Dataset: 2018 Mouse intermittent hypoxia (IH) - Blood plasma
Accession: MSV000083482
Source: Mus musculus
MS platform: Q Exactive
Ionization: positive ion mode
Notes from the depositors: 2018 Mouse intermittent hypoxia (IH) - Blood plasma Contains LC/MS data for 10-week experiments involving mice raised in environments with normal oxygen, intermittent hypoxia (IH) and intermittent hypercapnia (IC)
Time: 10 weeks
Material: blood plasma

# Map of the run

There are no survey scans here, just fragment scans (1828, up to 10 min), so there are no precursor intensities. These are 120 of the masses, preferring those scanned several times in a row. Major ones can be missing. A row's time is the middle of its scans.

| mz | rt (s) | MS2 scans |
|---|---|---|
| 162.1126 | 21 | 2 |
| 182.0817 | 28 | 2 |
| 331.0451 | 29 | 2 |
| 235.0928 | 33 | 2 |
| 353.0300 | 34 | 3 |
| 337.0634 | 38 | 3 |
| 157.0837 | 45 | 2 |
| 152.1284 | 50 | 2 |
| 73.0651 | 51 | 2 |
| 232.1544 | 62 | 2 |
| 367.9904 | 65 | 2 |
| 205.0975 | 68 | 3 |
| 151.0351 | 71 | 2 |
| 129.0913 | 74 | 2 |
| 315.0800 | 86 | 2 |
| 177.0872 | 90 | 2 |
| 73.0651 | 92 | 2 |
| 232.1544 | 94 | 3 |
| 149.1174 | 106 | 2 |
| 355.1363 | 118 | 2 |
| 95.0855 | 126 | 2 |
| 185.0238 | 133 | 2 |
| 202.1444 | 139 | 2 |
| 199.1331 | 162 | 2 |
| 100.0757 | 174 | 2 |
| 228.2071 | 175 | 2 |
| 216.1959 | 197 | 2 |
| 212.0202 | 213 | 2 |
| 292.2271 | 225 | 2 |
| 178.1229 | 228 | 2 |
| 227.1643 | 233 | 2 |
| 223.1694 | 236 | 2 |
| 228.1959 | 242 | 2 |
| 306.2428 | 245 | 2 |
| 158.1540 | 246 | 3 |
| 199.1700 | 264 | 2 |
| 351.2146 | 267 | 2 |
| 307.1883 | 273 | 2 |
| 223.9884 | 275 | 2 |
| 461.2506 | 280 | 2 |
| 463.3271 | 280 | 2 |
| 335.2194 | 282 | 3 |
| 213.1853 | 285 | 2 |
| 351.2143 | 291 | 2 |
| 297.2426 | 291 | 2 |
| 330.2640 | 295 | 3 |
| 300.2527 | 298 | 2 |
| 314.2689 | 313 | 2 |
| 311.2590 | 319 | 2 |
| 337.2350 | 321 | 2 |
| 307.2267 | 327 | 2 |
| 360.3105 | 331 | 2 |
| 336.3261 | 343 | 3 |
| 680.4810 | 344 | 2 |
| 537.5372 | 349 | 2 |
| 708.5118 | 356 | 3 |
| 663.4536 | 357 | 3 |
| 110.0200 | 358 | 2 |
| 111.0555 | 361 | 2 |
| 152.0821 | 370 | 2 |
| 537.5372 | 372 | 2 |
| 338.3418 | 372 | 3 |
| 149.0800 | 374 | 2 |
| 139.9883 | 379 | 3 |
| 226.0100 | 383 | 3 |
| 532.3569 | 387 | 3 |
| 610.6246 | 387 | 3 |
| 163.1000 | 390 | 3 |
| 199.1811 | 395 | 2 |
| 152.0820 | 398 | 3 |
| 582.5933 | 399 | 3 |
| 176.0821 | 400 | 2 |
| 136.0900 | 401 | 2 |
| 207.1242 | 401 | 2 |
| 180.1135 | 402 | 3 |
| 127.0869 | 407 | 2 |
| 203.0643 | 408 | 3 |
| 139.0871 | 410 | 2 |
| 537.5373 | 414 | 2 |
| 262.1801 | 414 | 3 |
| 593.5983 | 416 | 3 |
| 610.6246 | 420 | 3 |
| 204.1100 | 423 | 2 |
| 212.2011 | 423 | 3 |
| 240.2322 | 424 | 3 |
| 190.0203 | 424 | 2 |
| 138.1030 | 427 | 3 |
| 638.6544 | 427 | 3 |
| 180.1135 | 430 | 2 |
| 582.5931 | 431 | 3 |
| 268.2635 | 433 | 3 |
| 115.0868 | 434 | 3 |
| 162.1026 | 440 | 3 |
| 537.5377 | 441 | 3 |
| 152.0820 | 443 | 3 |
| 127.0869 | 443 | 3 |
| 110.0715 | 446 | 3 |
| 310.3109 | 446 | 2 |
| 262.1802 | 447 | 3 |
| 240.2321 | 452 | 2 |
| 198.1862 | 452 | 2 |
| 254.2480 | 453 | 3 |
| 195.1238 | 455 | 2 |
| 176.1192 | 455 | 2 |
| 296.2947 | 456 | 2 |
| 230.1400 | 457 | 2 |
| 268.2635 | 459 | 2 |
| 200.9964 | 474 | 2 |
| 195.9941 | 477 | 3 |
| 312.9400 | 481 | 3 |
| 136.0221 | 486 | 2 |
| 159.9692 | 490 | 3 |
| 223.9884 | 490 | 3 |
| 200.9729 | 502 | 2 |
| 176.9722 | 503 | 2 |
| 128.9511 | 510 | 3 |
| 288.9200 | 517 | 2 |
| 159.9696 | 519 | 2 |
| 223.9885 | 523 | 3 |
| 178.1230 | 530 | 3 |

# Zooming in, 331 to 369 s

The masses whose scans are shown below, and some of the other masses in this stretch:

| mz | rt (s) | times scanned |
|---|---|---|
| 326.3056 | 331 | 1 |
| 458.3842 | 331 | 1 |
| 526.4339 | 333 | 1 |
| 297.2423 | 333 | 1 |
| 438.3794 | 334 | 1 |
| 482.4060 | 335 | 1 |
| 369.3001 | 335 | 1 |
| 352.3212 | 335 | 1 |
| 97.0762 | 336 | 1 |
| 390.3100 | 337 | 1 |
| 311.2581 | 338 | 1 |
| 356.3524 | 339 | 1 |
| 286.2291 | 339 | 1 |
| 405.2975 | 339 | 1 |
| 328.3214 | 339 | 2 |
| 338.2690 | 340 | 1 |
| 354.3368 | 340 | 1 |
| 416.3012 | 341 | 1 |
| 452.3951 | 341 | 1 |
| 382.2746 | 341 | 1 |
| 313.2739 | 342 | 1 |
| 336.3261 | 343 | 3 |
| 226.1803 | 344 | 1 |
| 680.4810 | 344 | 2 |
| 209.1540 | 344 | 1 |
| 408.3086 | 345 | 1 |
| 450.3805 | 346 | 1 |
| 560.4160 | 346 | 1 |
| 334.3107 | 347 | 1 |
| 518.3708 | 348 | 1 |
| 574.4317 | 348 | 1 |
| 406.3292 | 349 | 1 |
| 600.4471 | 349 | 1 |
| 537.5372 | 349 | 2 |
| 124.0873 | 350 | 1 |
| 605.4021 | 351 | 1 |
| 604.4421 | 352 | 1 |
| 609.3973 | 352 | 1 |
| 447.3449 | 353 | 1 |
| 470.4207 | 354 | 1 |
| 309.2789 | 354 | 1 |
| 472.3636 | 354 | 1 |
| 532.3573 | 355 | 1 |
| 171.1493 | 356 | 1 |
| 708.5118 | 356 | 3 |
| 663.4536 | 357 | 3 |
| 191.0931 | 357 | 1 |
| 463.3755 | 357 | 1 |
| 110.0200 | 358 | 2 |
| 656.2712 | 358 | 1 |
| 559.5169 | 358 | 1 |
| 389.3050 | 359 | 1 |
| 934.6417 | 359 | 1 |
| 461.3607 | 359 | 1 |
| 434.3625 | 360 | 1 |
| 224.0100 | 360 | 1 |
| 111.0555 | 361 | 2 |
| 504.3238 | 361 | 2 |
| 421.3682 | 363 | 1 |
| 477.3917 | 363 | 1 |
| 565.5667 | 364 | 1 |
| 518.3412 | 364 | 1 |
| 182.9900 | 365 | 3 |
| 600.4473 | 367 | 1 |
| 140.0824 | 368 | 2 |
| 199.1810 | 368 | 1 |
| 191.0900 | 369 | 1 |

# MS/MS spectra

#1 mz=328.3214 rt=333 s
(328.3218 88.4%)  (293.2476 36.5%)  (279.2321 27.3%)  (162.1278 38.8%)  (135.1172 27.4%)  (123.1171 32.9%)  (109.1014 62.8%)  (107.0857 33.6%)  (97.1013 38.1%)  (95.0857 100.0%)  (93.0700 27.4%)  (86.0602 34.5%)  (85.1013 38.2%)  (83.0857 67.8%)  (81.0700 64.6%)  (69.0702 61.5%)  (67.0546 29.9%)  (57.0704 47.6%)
Ion formula probably C20H42NO2+.
Assigned peaks:
  57.0704 = C4H9+
  67.0546 = C5H7+
  69.0702 = C5H9+
  81.0700 = C6H9+
  83.0857 = C6H11+
  85.1013 = C6H13+
  86.0602 = C4H8NO+
  93.0700 = C7H9+
  95.0857 = C7H11+
  97.1013 = C7H13+
  107.0857 = C8H11+
  109.1014 = C8H13+
  123.1171 = C9H15+
  135.1172 = C10H15+
  328.3218 = C20H42NO2+ (precursor)

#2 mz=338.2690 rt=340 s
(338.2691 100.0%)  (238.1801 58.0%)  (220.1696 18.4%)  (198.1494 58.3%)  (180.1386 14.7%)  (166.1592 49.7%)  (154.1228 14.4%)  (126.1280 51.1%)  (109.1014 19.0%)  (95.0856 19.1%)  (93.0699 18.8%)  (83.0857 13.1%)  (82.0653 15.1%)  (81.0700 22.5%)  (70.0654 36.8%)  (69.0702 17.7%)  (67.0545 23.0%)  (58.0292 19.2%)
Composition C20H36NO3+; not identified further.
Assigned peaks:
  58.0292 = C2H4NO+
  67.0545 = C5H7+
  69.0702 = C5H9+
  70.0654 = C4H8N+
  81.0700 = C6H9+
  82.0653 = C5H8N+
  83.0857 = C6H11+
  93.0699 = C7H9+
  95.0856 = C7H11+
  109.1014 = C8H13+
  126.1280 = C8H16N+
  154.1228 = C9H16NO+
  166.1592 = C11H20N+
  180.1386 = C11H18NO+
  198.1494 = C11H20NO2+
  220.1696 = C14H22NO+
  238.1801 = C14H24NO2+
  338.2691 = C20H36NO3+ (precursor)

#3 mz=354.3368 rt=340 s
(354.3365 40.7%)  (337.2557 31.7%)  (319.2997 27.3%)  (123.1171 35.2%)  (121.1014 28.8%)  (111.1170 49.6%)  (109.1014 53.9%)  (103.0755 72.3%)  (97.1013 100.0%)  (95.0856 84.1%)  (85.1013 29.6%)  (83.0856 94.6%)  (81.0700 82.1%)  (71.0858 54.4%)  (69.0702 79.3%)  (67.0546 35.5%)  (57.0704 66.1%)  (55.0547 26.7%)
Composition C22H44NO2+; not identified further.
Assigned peaks:
  55.0547 = C4H7+
  57.0704 = C4H9+
  67.0546 = C5H7+
  69.0702 = C5H9+
  71.0858 = C5H11+
  81.0700 = C6H9+
  83.0856 = C6H11+
  85.1013 = C6H13+
  95.0856 = C7H11+
  97.1013 = C7H13+
  103.0755 = C5H11O2+
  109.1014 = C8H13+
  111.1170 = C8H15+
  121.1014 = C9H13+
  123.1171 = C9H15+
  319.2997 = C22H39O+ (H2O + NH3 lost)
  354.3365 = C22H44NO2+ (precursor)

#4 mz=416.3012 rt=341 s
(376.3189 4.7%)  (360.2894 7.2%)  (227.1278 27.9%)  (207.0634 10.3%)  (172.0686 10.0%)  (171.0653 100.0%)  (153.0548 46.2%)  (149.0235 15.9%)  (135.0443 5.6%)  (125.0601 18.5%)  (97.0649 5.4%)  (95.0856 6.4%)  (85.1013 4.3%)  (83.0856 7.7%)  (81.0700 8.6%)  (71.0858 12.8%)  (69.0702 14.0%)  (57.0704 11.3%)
Composition C22H42NO6+; not identified further. Likely class: Carboxylic acids and derivatives.
Assigned peaks:
  57.0704 = C4H9+
  69.0702 = C5H9+
  71.0858 = C5H11+
  81.0700 = C6H9+
  83.0856 = C6H11+
  85.1013 = C6H13+
  95.0856 = C7H11+
  97.0649 = C6H9O+
  125.0601 = C7H9O2+
  135.0443 = C8H7O2+
  149.0235 = C8H5O3+
  153.0548 = C8H9O3+
  171.0653 = C8H11O4+
  227.1278 = C12H19O4+

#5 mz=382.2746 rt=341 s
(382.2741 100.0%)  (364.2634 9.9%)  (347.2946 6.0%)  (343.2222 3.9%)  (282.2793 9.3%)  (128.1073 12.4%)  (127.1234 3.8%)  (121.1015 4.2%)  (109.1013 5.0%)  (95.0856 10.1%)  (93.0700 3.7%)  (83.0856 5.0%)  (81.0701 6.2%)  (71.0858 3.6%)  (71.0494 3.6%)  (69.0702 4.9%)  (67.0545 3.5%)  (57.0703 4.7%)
Formula only (level 4): ion C25H36NO2+; adduct uncertain.
Assigned peaks:
  57.0703 = C4H9+
  67.0545 = C5H7+
  69.0702 = C5H9+
  71.0494 = C4H7O+
  71.0858 = C5H11+
  81.0701 = C6H9+
  83.0856 = C6H11+
  93.0700 = C7H9+
  95.0856 = C7H11+
  109.1013 = C8H13+
  121.1015 = C9H13+
  128.1073 = C7H14NO+
  364.2634 = C25H34NO+ (H2O lost)
  382.2741 = C25H36NO2+ (precursor)

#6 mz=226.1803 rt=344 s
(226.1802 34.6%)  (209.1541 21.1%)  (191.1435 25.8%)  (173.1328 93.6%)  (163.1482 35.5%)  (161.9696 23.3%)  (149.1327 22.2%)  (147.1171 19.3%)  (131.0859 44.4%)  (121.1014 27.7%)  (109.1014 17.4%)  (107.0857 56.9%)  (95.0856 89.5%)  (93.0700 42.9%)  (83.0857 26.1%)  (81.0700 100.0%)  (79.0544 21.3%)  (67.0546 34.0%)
Composition C13H24NO2+; not identified further.
Assigned peaks:
  67.0546 = C5H7+
  79.0544 = C6H7+
  81.0700 = C6H9+
  83.0857 = C6H11+
  93.0700 = C7H9+
  95.0856 = C7H11+
  107.0857 = C8H11+
  109.1014 = C8H13+
  121.1014 = C9H13+
  131.0859 = C10H11+
  147.1171 = C11H15+
  149.1327 = C11H17+ (C2H7NO2 lost)
  163.1482 = C12H19+ (CH5NO2 lost)
  173.1328 = C13H17+ (2 H2O + NH3 lost)
  191.1435 = C13H19O+ (H2O + NH3 lost)
  209.1541 = C13H21O2+ (NH3 lost)
  226.1802 = C13H24NO2+ (precursor)

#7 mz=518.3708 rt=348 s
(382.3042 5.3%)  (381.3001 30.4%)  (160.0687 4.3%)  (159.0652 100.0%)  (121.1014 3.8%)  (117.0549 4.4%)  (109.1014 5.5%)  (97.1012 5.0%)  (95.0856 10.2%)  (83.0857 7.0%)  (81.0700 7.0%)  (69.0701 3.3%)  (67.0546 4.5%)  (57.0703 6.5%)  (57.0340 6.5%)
C27H52NO8+; most likely C27H48O8 as [M+NH4]+. No structure assigned.
Assigned peaks:
  57.0340 = C3H5O+
  57.0703 = C4H9+
  67.0546 = C5H7+
  81.0700 = C6H9+
  83.0857 = C6H11+
  95.0856 = C7H11+
  97.1012 = C7H13+
  109.1014 = C8H13+
  117.0549 = C5H9O3+
  159.0652 = C7H11O4+
  381.3001 = C23H41O4+
Candidates for C27H48O8 [M+NH4]+, with the chance of each:
  2,3-diacetyloxypropyl 12-acetyloxyoctadecanoate, CCCCCCC(CCCCCCCCCCC(=O)OCC(COC(C)=O)OC(C)=O)OC(C)=O (45%)
  1,3-diacetyloxypropan-2-yl 12-acetyloxyoctadecanoate, CCCCCCC(CCCCCCCCCCC(=O)OC(COC(C)=O)COC(C)=O)OC(C)=O (7%)
  CCCCCCCC(CCCCCCCCCC(=O)OCC(COC(C)=O)OC(C)=O)OC(C)=O (6%)
  2,3-diacetyloxypropyl 9-acetyloxyoctadecanoate, CCCCCCCCCC(CCCCCCCC(=O)OCC(COC(C)=O)OC(C)=O)OC(C)=O (4%)
  1,3-diacetyloxypropan-2-yl 10-acetyloxyoctadecanoate, CCCCCCCCC(CCCCCCCCC(=O)OC(COC(C)=O)COC(C)=O)OC(C)=O (3%)
  not listed (35%)

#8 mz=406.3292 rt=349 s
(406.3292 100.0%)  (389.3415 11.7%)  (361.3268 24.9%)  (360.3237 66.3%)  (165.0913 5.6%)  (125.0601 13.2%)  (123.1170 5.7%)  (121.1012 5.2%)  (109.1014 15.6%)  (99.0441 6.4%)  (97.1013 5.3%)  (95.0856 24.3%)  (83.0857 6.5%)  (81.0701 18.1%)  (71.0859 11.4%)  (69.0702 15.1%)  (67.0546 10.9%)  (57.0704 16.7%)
C23H45NNaO3+; most likely C23H45NO3 as [M+Na]+. No structure assigned. This ion alone may not settle the call.
Assigned peaks:
  57.0704 = C4H9+
  67.0546 = C5H7+
  69.0702 = C5H9+
  71.0859 = C5H11+
  81.0701 = C6H9+
  83.0857 = C6H11+
  95.0856 = C7H11+
  97.1013 = C7H13+
  99.0441 = C5H7O2+
  109.1014 = C8H13+
  121.1012 = C9H13+
  123.1170 = C9H15+
  125.0601 = C7H9O2+
  165.0913 = C10H13O2+
  360.3237 = C22H43NNaO+ (CH2O2 lost)
  406.3292 = C23H45NNaO3+ (precursor)

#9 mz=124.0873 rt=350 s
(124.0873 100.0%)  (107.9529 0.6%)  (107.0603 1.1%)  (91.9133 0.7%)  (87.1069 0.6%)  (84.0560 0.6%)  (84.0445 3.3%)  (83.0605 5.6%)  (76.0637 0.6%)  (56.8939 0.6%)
Composition C6H10N3+; not identified further. Likely class: Diazines. This scan alone may not settle the call.
Assigned peaks:
  83.0605 = C4H7N2+ (C2H3N lost)
  84.0560 = C3H6N3+ (C3H4 lost)
  107.0603 = C6H7N2+ (NH3 lost)
  124.0873 = C6H10N3+ (precursor)

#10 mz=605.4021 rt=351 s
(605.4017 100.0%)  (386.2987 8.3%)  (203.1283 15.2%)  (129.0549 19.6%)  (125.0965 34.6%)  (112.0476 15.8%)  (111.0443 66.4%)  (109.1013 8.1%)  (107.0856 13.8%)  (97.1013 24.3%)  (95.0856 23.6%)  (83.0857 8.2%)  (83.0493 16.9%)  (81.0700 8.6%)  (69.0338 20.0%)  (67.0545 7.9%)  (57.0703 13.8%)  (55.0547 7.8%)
C33H58NaO8+; most likely C33H58O8 as [M+Na]+. No structure assigned. This ion alone may not settle the call.
Assigned peaks:
  55.0547 = C4H7+
  57.0703 = C4H9+
  67.0545 = C5H7+
  69.0338 = C4H5O+
  81.0700 = C6H9+
  83.0493 = C5H7O+
  83.0857 = C6H11+
  95.0856 = C7H11+
  97.1013 = C7H13+
  107.0856 = C8H11+
  109.1013 = C8H13+
  111.0443 = C6H7O2+
  125.0965 = C8H13O+
  129.0549 = C6H9O3+
  203.1283 = C10H19O4+
  605.4017 = C33H58NaO8+ (precursor)

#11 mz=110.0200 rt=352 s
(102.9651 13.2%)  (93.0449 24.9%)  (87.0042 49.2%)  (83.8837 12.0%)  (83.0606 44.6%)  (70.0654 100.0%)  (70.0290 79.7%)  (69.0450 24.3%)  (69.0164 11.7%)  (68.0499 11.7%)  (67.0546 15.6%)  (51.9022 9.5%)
Small ions: 70.0290 C3H4NO+.

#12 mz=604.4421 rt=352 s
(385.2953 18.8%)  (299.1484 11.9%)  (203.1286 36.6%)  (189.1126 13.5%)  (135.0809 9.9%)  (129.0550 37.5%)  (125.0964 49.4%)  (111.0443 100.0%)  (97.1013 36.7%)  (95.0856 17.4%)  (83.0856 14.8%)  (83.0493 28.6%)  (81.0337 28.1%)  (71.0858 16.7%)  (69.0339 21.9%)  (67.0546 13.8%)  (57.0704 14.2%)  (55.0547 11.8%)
C32H62NO9+; most likely C32H58O9 as [M+NH4]+. No structure assigned.
Assigned peaks:
  55.0547 = C4H7+
  57.0704 = C4H9+
  67.0546 = C5H7+
  69.0339 = C4H5O+
  71.0858 = C5H11+
  81.0337 = C5H5O+
  83.0493 = C5H7O+
  83.0856 = C6H11+
  95.0856 = C7H11+
  97.1013 = C7H13+
  111.0443 = C6H7O2+
  125.0964 = C8H13O+
  129.0550 = C6H9O3+
  135.0809 = C9H11O+
  189.1126 = C9H17O4+
  203.1286 = C10H19O4+
  299.1484 = C15H23O6+
  385.2953 = C22H41O5+

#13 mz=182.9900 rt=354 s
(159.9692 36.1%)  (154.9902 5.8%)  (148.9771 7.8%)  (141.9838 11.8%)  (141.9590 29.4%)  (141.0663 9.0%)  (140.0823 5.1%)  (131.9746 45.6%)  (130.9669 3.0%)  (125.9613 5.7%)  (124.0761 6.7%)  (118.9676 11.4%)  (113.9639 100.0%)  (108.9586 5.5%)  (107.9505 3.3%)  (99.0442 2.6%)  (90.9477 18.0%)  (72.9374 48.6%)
Likely inorganic or metal-containing ion.

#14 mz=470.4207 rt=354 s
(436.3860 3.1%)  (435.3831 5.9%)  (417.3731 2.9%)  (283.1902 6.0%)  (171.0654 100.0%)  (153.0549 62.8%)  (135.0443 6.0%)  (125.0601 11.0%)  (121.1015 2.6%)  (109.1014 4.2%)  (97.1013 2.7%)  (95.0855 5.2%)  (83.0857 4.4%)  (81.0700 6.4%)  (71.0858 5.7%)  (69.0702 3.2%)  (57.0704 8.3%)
Ion formula probably C28H56NO4+.
Assigned peaks:
  57.0704 = C4H9+
  71.0858 = C5H11+
  81.0700 = C6H9+
  83.0857 = C6H11+
  95.0855 = C7H11+
  109.1014 = C8H13+
  125.0601 = C7H9O2+
  135.0443 = C8H7O2+
  153.0549 = C8H9O3+
  171.0654 = C8H11O4+
  435.3831 = C28H51O3+ (H2O + NH3 lost)

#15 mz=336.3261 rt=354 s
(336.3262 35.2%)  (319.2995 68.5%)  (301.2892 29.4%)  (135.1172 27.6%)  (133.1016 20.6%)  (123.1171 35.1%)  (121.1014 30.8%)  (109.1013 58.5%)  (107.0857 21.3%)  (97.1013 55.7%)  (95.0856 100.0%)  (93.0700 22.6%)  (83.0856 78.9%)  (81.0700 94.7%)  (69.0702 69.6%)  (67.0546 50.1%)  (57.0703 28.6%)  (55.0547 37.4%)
A weak lead: FA 22:2 amide, C22H41NO, [M+H]+.
Assigned peaks:
  55.0547 = C4H7+
  57.0703 = C4H9+
  67.0546 = C5H7+
  69.0702 = C5H9+
  81.0700 = C6H9+
  83.0856 = C6H11+
  93.0700 = C7H9+
  95.0856 = C7H11+
  97.1013 = C7H13+
  107.0857 = C8H11+
  109.1013 = C8H13+
  121.1014 = C9H13+
  123.1171 = C9H15+
  133.1016 = C10H13+
  135.1172 = C10H15+
  301.2892 = C22H37+ (H2O + NH3 lost)
  319.2995 = C22H39O+ (NH3 lost)
  336.3262 = C22H42NO+ (precursor)

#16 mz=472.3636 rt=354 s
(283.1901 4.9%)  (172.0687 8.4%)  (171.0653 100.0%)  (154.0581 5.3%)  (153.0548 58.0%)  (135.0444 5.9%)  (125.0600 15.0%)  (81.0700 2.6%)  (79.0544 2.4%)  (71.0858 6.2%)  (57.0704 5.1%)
C26H50NO6+; most likely C26H46O6 as [M+NH4]+. No structure assigned.
Assigned peaks:
  57.0704 = C4H9+
  71.0858 = C5H11+
  125.0600 = C7H9O2+
  135.0444 = C8H7O2+
  153.0548 = C8H9O3+
  171.0653 = C8H11O4+
  283.1901 = C16H27O4+

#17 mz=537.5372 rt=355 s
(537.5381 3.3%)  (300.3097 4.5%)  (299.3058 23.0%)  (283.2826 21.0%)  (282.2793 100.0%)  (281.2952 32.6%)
Tentatively N-[2-(hexadecanoylamino)ethyl]hexadecanamide, CCCCCCCCCCCCCCCC(=O)NCCNC(=O)CCCCCCCCCCCCCCC or a related isomer (C34H68N2O2, [M+H]+). Likely class: Fatty Acyls.
Assigned peaks:
  281.2952 = C18H37N2+
  282.2793 = C18H36NO+
  299.3058 = C18H39N2O+
  537.5381 = C34H69N2O2+ (precursor)

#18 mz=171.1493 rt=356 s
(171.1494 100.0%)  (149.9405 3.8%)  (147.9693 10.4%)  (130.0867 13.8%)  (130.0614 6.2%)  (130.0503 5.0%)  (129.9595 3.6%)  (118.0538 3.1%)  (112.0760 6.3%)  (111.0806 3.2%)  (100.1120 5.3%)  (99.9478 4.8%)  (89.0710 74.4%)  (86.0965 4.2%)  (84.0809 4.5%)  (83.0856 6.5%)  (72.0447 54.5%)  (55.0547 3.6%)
Tentatively 3-Cyclohexyl-1,1-dimethylurea, CN(C)C(=O)NC1CCCCC1 (C9H18N2O, [M+H]+).
Assigned peaks:
  55.0547 = C4H7+
  72.0447 = C3H6NO+ (C6H13N lost)
  83.0856 = C6H11+ (C3H8N2O lost)
  84.0809 = C5H10N+ (C4H9NO lost)
  86.0965 = C5H12N+ (C4H7NO lost)
  89.0710 = C3H9N2O+ (C6H10 lost)
  100.1120 = C6H14N+ (C3H5NO lost)
  111.0806 = C7H11O+ (C2H8N2 lost)
  112.0760 = C6H10NO+ (C3H9N lost)
  171.1494 = C9H19N2O+ (precursor)
Candidates for C9H18N2O [M+H]+, with the chance of each:
  3-Cyclohexyl-1,1-dimethylurea, CN(C)C(=O)NC1CCCCC1 (53%)
  not listed (47%)

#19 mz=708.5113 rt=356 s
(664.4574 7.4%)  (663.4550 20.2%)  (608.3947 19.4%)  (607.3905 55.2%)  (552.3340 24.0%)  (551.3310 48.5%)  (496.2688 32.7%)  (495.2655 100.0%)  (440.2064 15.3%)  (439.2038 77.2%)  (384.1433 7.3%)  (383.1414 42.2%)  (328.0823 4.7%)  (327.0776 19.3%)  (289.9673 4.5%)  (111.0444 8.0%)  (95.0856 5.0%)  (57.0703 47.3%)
Mass differences fit C2H7N to 663.4550. Small ions: 111.0444 C6H7O2+, 57.0703 C4H9+.

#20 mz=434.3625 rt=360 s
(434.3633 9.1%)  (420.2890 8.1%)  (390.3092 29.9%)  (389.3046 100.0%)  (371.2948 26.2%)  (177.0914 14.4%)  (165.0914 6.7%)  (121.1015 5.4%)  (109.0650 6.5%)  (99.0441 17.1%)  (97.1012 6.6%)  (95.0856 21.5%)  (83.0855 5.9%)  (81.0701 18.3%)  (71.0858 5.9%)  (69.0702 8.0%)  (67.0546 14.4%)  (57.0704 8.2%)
Level 4: C27H47NO3 | [M+H]+.
Assigned peaks:
  57.0704 = C4H9+
  67.0546 = C5H7+
  69.0702 = C5H9+
  71.0858 = C5H11+
  81.0701 = C6H9+
  83.0855 = C6H11+
  95.0856 = C7H11+
  97.1012 = C7H13+
  99.0441 = C5H7O2+
  109.0650 = C7H9O+
  121.1015 = C9H13+
  165.0914 = C10H13O2+
  177.0914 = C11H13O2+
  371.2948 = C25H39O2+
  389.3046 = C25H41O3+ (C2H7N lost)
  434.3633 = C27H48NO3+ (precursor)

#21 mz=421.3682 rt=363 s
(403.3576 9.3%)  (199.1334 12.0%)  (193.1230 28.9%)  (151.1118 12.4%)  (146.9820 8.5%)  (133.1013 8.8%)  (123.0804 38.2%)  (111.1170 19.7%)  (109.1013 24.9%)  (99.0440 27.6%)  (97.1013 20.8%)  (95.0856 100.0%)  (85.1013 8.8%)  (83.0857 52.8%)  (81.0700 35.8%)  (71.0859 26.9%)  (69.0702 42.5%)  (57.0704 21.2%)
Composition C27H49O3+; not identified further.
Assigned peaks:
  57.0704 = C4H9+
  69.0702 = C5H9+
  71.0859 = C5H11+
  81.0700 = C6H9+
  83.0857 = C6H11+
  85.1013 = C6H13+
  95.0856 = C7H11+
  97.1013 = C7H13+
  99.0440 = C5H7O2+
  109.1013 = C8H13+
  111.1170 = C8H15+
  123.0804 = C8H11O+
  133.1013 = C10H13+
  151.1118 = C10H15O+
  193.1230 = C12H17O2+
  199.1334 = C11H19O3+
  403.3576 = C27H47O2+ (H2O lost)

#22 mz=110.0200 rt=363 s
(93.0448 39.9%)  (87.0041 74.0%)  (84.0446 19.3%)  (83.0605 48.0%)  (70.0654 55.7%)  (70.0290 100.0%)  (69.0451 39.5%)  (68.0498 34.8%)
Small ions: 70.0290 C3H4NO+.

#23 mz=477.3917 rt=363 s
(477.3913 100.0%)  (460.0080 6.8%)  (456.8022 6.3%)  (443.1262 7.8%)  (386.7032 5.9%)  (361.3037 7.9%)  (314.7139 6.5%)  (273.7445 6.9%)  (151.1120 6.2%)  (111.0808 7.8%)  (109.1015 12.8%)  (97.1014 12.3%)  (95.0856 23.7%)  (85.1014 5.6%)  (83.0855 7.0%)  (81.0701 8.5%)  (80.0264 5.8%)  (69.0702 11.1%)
Small ions: 151.1120 C10H15O+, 111.0808 C7H11O+, 109.1015 C8H13+, 97.1014 C7H13+, 95.0856 C7H11+, 85.1014 C6H13+, 83.0855 C6H11+, 81.0701 C6H9+, 69.0702 C5H9+. Ranked ion formulas (unconfirmed): C28H54NaO4+, score 0.10.

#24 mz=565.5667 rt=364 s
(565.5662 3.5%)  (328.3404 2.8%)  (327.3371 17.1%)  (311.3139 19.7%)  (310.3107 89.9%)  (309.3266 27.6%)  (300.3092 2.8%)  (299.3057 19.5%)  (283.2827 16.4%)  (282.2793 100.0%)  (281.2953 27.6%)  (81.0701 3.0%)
[M+H]+ of C36H72N2O2; probably N-[2-(hexadecanoylamino)ethyl]octadecanamide, CCCCCCCCCCCCCCCCCC(=O)NCCNC(=O)CCCCCCCCCCCCCCC or a near isomer. Likely class: Fatty Acyls.
Assigned peaks:
  281.2953 = C18H37N2+
  282.2793 = C18H36NO+
  299.3057 = C18H39N2O+
  309.3266 = C20H41N2+
  310.3107 = C20H40NO+
  327.3371 = C20H43N2O+
  565.5662 = C36H73N2O2+ (precursor)

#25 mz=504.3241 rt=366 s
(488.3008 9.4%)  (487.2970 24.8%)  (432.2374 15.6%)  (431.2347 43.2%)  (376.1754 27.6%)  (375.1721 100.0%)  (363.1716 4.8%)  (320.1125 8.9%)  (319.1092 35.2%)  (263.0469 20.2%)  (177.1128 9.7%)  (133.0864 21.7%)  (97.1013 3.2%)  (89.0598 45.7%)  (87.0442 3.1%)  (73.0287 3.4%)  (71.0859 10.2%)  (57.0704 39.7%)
Tentatively CC(C)(C)c1cc2c(c(C(C)(C)C)c1)OP(=O)(O)Oc1c(cc(C(C)(C)C)cc1C(C)(C)C)C2 or a related isomer (C29H43O4P, [M+NH4]+). Likely class: Organic phosphoric acids and derivatives.
Assigned peaks:
  57.0704 = C4H9+
  71.0859 = C5H11+
  263.0469 = C13H12O4P+
  319.1092 = C17H20O4P+
  363.1716 = C20H28O4P+
  375.1721 = C21H28O4P+
  431.2347 = C25H36O4P+ (C4H11N lost)
  487.2970 = C29H44O4P+ (NH3 lost)
Candidates for C29H43O4P [M+NH4]+, with the chance of each:
  CC(C)(C)c1cc2c(c(C(C)(C)C)c1)OP(=O)(O)Oc1c(cc(C(C)(C)C)cc1C(C)(C)C)C2 (35%)
  COP1(=O)Oc2c(cc(C(C)(C)C)cc2C(C)(C)C)-c2cc(C(C)(C)C)cc(C(C)(C)C)c2O1 (8%)
  not listed (57%)

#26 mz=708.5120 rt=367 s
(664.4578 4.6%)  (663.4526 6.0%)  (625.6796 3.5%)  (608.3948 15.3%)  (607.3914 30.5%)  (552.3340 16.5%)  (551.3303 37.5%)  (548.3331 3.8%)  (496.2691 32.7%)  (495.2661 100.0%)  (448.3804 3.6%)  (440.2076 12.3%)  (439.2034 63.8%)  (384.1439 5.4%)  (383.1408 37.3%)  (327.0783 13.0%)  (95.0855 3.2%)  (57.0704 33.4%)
Small ions: 57.0704 C4H9+. Ranked ion formulas (unconfirmed): C44H71NO4P+, score 0.11.

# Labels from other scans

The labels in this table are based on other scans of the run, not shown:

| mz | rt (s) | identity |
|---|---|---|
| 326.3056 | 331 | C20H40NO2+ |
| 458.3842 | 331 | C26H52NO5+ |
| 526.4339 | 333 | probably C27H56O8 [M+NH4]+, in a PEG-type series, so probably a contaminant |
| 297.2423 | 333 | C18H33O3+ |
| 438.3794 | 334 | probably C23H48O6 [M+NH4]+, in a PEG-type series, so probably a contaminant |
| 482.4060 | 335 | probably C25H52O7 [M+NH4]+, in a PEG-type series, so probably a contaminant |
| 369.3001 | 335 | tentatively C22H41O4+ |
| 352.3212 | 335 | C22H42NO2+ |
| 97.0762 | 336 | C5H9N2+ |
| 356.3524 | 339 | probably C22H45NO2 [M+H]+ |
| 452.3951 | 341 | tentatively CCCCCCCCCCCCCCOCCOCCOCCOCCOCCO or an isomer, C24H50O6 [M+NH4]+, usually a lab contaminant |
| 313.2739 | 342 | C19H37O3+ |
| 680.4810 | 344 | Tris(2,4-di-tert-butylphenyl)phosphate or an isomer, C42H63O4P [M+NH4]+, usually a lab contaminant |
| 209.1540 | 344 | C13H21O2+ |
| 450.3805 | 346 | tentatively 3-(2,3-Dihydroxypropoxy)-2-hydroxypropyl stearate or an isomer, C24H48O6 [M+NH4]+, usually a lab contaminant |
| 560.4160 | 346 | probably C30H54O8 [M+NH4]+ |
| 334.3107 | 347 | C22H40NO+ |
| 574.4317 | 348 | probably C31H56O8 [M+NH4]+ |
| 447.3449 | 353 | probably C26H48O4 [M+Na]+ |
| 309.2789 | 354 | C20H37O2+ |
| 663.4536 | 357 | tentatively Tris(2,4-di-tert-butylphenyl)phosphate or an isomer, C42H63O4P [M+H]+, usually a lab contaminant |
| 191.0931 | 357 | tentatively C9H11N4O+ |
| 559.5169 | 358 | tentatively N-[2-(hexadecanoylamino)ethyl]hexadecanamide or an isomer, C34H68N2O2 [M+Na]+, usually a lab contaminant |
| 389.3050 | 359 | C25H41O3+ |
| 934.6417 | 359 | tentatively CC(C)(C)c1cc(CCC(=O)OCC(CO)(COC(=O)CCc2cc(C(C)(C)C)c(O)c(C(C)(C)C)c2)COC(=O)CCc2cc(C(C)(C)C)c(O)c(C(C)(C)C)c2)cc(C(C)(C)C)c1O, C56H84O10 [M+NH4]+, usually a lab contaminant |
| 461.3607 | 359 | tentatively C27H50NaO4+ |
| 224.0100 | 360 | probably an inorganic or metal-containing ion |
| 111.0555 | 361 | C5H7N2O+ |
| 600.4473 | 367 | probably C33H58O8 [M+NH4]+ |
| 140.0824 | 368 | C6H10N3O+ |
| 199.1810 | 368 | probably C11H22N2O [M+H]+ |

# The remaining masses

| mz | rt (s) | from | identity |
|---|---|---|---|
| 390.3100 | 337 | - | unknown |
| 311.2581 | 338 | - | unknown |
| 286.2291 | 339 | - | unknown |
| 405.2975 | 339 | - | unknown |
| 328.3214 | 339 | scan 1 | tentatively C20H42NO2+ |
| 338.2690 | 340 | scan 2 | C20H36NO3+ |
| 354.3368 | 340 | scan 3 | C22H44NO2+ |
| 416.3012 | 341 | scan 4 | C22H42NO6+ |
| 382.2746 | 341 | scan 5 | C25H36NO2+ |
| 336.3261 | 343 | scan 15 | tentatively FA 22:2 amide, C22H41NO [M+H]+, usually a lab contaminant |
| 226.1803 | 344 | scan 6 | C13H24NO2+ |
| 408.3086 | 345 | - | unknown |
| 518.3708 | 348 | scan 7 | probably C27H48O8 [M+NH4]+ |
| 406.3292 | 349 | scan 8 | probably C23H45NO3 [M+Na]+ |
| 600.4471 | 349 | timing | probably [M+NH4]+ of the molecule that gives 605.4021 (C33H58O8) |
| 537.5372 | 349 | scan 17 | tentatively N-[2-(hexadecanoylamino)ethyl]hexadecanamide or an isomer, C34H68N2O2 [M+H]+, usually a lab contaminant |
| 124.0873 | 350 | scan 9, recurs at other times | probably C6H10N3+ (perhaps background, or a peak's tail) |
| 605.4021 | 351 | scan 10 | probably C33H58O8 [M+Na]+ |
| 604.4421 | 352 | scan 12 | probably C32H58O9 [M+NH4]+ |
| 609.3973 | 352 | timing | probably [M+Na]+ of the molecule that gives 604.4421 (C32H58O9) |
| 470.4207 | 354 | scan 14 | tentatively C28H56NO4+ |
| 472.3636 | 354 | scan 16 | probably C26H46O6 [M+NH4]+ |
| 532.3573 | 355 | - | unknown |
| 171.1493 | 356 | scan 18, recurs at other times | tentatively 3-Cyclohexyl-1,1-dimethylurea, C9H18N2O [M+H]+ (perhaps background, or a peak's tail) |
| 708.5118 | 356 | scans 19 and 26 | unknown |
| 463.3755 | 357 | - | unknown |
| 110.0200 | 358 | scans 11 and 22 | unknown |
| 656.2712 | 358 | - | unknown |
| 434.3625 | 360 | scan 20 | probably C27H47NO3 [M+H]+ |
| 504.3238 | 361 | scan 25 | tentatively CC(C)(C)c1cc2c(c(C(C)(C)C)c1)OP(=O)(O)Oc1c(cc(C(C)(C)C)cc1C(C)(C)C)C2 or an isomer, C29H43O4P [M+NH4]+, usually a lab contaminant |
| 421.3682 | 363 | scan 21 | C27H49O3+ |
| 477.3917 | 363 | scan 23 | unknown |
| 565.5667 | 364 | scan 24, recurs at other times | likely N-[2-(hexadecanoylamino)ethyl]octadecanamide or an isomer, C36H72N2O2 [M+H]+, usually a lab contaminant (perhaps background, or a peak's tail) |
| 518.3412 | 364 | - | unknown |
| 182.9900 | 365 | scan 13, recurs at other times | probably an inorganic or metal-containing ion (perhaps background, or a peak's tail) |
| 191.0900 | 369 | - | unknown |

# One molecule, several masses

- At 351 s, 2 masses probably come from one molecule, C33H58O8: 605.4021 [M+Na]+ and 600.4471 [M+NH4]+.
- At 352 s, 2 masses probably come from one molecule, C32H58O9: 604.4421 [M+NH4]+ and 609.3973 [M+Na]+.